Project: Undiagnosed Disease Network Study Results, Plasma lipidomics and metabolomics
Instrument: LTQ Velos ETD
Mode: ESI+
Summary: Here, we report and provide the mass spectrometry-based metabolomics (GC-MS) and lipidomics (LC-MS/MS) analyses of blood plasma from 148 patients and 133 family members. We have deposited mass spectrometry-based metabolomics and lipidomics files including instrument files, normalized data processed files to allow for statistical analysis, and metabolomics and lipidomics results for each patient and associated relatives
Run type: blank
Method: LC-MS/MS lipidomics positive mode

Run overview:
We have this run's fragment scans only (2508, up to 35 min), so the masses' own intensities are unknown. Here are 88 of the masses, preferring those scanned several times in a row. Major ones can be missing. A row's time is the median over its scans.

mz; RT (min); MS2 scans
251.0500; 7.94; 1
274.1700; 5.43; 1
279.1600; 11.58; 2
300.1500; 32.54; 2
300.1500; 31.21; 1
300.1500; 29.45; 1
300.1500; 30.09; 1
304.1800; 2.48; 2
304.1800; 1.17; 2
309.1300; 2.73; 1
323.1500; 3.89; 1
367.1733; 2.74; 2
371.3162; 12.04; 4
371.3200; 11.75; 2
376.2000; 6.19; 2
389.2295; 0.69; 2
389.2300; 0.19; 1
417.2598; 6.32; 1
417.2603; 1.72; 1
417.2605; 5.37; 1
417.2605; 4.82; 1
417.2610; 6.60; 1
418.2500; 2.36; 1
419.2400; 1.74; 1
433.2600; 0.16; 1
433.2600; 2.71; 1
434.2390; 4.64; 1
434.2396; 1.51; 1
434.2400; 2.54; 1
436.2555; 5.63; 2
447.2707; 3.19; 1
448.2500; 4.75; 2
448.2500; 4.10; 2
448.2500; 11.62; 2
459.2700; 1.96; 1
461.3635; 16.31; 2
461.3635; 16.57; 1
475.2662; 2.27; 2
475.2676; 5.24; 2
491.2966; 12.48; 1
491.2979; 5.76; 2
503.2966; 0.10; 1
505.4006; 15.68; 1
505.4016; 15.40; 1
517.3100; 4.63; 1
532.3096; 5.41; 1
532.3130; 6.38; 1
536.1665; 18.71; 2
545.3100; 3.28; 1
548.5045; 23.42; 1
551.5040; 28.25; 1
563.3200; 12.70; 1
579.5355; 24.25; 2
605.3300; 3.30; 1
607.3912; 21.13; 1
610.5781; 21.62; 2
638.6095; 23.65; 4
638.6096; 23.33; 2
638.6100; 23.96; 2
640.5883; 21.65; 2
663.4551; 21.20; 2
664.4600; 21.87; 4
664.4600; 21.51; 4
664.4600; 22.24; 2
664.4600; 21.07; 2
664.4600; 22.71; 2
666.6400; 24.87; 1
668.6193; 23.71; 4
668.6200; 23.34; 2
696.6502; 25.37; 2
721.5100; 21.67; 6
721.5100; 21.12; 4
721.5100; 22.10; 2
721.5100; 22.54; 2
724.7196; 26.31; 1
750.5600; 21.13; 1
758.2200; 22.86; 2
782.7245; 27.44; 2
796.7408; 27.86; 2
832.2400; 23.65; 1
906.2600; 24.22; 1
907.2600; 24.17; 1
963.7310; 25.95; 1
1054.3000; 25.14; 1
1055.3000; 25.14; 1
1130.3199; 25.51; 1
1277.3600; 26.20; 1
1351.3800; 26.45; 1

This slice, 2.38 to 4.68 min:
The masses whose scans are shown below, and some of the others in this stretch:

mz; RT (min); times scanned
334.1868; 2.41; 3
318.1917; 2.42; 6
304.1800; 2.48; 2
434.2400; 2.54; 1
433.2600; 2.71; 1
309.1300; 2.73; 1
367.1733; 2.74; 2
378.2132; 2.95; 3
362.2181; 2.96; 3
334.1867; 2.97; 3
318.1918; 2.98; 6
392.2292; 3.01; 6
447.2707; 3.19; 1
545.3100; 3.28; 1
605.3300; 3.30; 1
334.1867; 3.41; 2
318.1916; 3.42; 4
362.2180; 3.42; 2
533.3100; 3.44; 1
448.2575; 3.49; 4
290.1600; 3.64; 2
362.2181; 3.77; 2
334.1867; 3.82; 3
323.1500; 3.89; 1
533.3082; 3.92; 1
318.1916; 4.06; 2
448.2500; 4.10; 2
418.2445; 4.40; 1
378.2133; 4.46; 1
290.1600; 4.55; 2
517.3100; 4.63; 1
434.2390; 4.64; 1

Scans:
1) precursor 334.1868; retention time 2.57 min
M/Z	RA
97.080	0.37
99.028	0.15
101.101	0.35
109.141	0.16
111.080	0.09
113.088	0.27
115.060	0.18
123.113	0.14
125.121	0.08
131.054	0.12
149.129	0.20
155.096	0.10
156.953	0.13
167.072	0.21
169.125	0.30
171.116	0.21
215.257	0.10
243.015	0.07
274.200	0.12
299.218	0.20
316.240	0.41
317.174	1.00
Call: The ion is C15H28NO7+. A better scan would help confirm this. Much of the strong signal is not assigned to this ion.

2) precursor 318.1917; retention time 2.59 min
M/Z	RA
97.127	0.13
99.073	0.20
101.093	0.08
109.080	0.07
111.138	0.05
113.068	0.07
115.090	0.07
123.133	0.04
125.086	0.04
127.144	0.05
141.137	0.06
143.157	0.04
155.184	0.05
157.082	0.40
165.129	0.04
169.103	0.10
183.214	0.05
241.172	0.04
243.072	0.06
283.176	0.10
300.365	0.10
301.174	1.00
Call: The ion is C15H28NO6+. A better scan would help confirm this. Much of the strong signal is not assigned to this ion.

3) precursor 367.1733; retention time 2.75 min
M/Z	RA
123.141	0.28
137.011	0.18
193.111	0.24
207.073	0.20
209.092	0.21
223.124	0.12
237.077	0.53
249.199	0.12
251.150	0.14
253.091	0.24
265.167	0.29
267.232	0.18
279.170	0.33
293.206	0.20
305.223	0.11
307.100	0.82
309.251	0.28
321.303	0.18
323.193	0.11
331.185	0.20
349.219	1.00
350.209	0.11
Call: Best ion formula, uncertain: C17H28NaO7+. A better scan would help confirm this. Much of the strong signal is not assigned to this ion.

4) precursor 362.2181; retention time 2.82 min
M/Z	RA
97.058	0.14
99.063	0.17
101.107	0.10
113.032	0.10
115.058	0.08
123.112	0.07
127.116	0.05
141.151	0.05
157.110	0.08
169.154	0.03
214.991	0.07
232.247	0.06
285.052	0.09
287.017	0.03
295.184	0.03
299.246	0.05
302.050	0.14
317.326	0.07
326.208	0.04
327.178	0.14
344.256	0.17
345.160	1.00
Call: The ion is C17H32NO7+. A better scan would help confirm this. Much of the strong signal is not assigned to this ion.

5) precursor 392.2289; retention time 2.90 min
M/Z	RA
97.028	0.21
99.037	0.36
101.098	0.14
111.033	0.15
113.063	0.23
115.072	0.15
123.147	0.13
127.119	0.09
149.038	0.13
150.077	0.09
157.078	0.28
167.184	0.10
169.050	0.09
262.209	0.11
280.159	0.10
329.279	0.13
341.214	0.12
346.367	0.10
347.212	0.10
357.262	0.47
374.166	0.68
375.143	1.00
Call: Best ion formula, uncertain: C18H34NO8+. This ion alone may not settle the call. Much of the strong signal is not assigned to this ion.

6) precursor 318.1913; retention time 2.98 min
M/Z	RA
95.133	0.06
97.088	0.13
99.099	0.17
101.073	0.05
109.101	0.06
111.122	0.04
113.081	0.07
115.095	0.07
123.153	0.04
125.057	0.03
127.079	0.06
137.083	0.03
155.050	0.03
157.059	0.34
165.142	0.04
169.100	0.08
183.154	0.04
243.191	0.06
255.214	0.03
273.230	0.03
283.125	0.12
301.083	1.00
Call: The ion is C15H28NO6+. A better scan would help confirm this. Much of the strong signal is not assigned to this ion.

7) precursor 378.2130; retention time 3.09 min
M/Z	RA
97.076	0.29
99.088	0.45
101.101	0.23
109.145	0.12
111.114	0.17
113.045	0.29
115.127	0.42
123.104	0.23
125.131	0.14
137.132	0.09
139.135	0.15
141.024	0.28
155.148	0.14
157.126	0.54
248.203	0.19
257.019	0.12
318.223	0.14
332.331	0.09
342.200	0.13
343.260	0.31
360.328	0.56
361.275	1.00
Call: Best ion formula, uncertain: C17H32NO8+. A better scan would help confirm this. Much of the strong signal is not assigned to this ion.

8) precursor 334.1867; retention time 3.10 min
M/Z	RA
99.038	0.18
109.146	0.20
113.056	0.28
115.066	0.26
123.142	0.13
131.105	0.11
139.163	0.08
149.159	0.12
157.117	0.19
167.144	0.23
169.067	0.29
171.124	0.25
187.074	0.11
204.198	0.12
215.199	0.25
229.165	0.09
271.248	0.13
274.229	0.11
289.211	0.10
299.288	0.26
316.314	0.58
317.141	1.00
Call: The ion is C15H28NO7+. A better scan would help confirm this. Much of the strong signal is not assigned to this ion.

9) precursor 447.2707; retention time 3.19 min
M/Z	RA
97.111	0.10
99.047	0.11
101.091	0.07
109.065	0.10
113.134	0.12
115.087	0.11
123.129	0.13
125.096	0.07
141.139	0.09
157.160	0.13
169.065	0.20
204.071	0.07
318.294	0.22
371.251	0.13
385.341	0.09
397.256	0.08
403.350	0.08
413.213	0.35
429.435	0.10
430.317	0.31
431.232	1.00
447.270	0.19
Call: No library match. Formula: undetermined. Small ions: 141.139 C8H17N2+, 125.096 C8H13O+, 115.087 C5H11N2O+, 109.065 C7H9O+.

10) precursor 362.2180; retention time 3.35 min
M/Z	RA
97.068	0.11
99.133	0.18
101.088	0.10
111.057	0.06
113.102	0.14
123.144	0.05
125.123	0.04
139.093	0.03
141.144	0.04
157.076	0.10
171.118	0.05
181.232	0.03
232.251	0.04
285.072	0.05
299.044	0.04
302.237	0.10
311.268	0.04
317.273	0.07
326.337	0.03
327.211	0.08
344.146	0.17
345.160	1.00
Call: The ion is C17H32NO7+. A better scan would help confirm this. Much of the strong signal is not assigned to this ion.

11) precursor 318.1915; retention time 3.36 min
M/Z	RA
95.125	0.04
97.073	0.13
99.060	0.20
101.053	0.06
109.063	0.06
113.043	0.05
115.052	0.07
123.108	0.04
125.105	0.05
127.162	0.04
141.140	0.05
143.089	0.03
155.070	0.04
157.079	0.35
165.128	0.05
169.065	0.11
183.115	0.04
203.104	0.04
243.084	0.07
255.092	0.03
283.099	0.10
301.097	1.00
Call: The ion is C15H28NO6+. A better scan would help confirm this. Much of the strong signal is not assigned to this ion.

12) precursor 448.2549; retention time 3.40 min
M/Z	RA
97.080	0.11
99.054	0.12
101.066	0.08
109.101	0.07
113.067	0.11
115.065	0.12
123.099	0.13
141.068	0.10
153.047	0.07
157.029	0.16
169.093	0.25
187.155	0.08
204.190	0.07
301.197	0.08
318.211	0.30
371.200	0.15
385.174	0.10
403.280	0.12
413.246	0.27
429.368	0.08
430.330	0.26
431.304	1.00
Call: Best ion formula, uncertain: C21H38NO9+. A better scan would help confirm this. Much of the strong signal is not assigned to this ion.

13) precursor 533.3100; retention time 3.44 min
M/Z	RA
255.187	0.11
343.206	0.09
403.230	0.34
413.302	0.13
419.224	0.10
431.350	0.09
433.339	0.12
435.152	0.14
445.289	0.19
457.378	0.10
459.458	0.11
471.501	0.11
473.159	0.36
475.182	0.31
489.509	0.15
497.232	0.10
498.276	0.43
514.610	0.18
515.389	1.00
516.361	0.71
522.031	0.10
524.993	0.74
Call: Best ion formula, uncertain: C30H45O8+. A better scan would help confirm this. Much of the strong signal is not assigned to this ion.

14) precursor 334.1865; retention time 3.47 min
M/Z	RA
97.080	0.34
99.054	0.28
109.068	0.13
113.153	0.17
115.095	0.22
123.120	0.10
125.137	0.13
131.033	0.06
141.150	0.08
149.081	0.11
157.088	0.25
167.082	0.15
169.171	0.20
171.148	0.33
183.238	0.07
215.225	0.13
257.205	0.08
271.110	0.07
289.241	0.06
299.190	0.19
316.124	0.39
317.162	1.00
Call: The ion is C15H28NO7+. A better scan would help confirm this. Much of the strong signal is not assigned to this ion.

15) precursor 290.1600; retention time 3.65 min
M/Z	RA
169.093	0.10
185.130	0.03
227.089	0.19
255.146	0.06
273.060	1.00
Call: The ion is C13H24NO6+. A better scan would help confirm this. Much of the strong signal is not assigned to this ion.

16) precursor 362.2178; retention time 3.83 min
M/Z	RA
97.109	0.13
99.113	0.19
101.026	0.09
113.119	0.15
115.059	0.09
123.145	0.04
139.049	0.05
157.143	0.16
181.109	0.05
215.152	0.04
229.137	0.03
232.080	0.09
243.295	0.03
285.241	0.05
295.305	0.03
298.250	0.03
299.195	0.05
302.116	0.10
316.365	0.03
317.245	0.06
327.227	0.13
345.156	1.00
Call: The ion is C17H32NO7+. A better scan would help confirm this. Much of the strong signal is not assigned to this ion.

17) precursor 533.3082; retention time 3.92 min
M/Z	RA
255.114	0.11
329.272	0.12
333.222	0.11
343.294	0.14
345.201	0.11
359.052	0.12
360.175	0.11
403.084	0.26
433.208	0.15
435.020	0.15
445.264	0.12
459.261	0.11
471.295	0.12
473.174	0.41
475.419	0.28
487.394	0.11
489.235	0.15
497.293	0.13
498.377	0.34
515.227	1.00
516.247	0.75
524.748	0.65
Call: Best ion formula, uncertain: C25H45N2O10+. This ion alone may not settle the call. Much of the strong signal is not assigned to this ion.

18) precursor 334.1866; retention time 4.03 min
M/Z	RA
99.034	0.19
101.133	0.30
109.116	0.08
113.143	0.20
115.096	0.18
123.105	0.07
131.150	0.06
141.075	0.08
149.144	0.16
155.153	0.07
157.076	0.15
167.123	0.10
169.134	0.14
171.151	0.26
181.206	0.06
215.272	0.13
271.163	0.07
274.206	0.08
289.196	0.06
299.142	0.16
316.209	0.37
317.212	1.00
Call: The ion is C15H28NO7+. A better scan would help confirm this. Much of the strong signal is not assigned to this ion.

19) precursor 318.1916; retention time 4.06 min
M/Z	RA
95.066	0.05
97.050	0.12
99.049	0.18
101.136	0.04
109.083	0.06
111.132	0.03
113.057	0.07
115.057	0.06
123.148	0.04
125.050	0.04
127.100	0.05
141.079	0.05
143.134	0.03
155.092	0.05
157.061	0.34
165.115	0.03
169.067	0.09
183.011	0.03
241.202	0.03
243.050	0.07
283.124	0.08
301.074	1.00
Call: The ion is C15H28NO6+. A better scan would help confirm this. Much of the strong signal is not assigned to this ion.

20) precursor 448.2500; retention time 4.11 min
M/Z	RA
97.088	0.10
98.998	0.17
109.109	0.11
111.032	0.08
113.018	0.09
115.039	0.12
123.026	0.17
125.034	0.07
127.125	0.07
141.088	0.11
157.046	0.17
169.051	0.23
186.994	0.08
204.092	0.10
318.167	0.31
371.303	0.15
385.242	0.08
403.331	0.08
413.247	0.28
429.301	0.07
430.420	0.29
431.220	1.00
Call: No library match. Formula: undetermined. Small ions: 169.051 C9H5N4+, 125.034 C5H5N2O2+, 115.039 C5H7O3+.

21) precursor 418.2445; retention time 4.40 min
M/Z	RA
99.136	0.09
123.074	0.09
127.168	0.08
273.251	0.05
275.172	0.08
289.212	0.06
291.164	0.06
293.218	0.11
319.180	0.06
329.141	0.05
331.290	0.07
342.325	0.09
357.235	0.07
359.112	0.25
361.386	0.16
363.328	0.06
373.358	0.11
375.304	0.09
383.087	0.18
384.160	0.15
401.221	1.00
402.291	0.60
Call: Best ion formula, uncertain: C20H36NO8+. A better scan would help confirm this. Much of the strong signal is not assigned to this ion.

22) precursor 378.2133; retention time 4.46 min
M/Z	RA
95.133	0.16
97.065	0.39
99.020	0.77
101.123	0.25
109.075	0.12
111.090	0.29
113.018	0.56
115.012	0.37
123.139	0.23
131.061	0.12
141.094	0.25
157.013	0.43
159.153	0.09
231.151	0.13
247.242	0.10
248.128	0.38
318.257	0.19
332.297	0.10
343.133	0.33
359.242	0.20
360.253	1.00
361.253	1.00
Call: Best ion formula, uncertain: C17H32NO8+. A better scan would help confirm this. Much of the strong signal is not assigned to this ion.

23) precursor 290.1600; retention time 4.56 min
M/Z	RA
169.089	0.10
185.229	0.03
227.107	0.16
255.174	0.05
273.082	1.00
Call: The ion is C13H24NO6+. A better scan would help confirm this. Much of the strong signal is not assigned to this ion.

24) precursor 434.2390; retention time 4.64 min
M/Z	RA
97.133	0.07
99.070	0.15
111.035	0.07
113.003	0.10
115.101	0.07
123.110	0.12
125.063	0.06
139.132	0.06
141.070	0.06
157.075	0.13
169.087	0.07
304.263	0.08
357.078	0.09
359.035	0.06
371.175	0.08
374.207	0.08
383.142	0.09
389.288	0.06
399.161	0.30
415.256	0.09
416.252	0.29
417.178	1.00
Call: Best ion formula, uncertain: C20H36NO9+. A better scan would help confirm this. Much of the strong signal is not assigned to this ion.

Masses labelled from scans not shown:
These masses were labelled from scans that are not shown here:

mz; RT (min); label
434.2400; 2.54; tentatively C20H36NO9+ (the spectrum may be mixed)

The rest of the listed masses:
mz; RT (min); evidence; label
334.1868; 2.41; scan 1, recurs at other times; probably C15H28NO7+ (the spectrum may be mixed) (perhaps background, or a peak's tail)
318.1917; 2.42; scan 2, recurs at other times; probably C15H28NO6+ (the spectrum may be mixed) (perhaps background, or a peak's tail)
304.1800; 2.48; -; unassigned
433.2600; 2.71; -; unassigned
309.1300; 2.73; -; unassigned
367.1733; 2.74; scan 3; tentatively C17H28NaO7+ (the spectrum may be mixed)
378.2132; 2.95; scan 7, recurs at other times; tentatively C17H32NO8+ (the spectrum may be mixed) (perhaps background, or a peak's tail)
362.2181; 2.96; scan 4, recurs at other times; probably C17H32NO7+ (the spectrum may be mixed) (perhaps background, or a peak's tail)
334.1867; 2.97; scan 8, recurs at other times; probably C15H28NO7+ (the spectrum may be mixed) (perhaps background, or a peak's tail)
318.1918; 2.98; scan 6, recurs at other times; probably C15H28NO6+ (the spectrum may be mixed) (perhaps background, or a peak's tail)
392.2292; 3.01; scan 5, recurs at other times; tentatively C18H34NO8+ (the spectrum may be mixed) (perhaps background, or a peak's tail)
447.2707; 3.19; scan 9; unassigned
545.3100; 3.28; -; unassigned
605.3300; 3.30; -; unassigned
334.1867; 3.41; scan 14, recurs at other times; probably C15H28NO7+ (the spectrum may be mixed) (perhaps background, or a peak's tail)
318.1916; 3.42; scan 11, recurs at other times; probably C15H28NO6+ (the spectrum may be mixed) (perhaps background, or a peak's tail)
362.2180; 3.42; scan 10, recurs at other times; probably C17H32NO7+ (the spectrum may be mixed) (perhaps background, or a peak's tail)
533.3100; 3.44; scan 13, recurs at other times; tentatively C30H45O8+ (the spectrum may be mixed) (perhaps background, or a peak's tail)
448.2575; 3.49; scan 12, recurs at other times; tentatively C21H38NO9+ (the spectrum may be mixed) (perhaps background, or a peak's tail)
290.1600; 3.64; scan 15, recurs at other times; probably C13H24NO6+ (the spectrum may be mixed) (perhaps background, or a peak's tail)
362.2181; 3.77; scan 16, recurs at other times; probably C17H32NO7+ (the spectrum may be mixed) (perhaps background, or a peak's tail)
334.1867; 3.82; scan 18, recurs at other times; probably C15H28NO7+ (the spectrum may be mixed) (perhaps background, or a peak's tail)
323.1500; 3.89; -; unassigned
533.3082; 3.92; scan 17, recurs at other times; tentatively C25H45N2O10+ (the spectrum may be mixed) (perhaps background, or a peak's tail)
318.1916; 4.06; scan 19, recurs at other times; probably C15H28NO6+ (the spectrum may be mixed) (perhaps background, or a peak's tail)
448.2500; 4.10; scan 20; unassigned
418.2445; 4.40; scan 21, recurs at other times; tentatively C20H36NO8+ (the spectrum may be mixed) (perhaps background, or a peak's tail)
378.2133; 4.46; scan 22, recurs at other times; tentatively C17H32NO8+ (the spectrum may be mixed) (perhaps background, or a peak's tail)
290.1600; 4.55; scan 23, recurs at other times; probably C13H24NO6+ (the spectrum may be mixed) (perhaps background, or a peak's tail)
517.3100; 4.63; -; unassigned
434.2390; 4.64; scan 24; tentatively C20H36NO9+ (the spectrum may be mixed)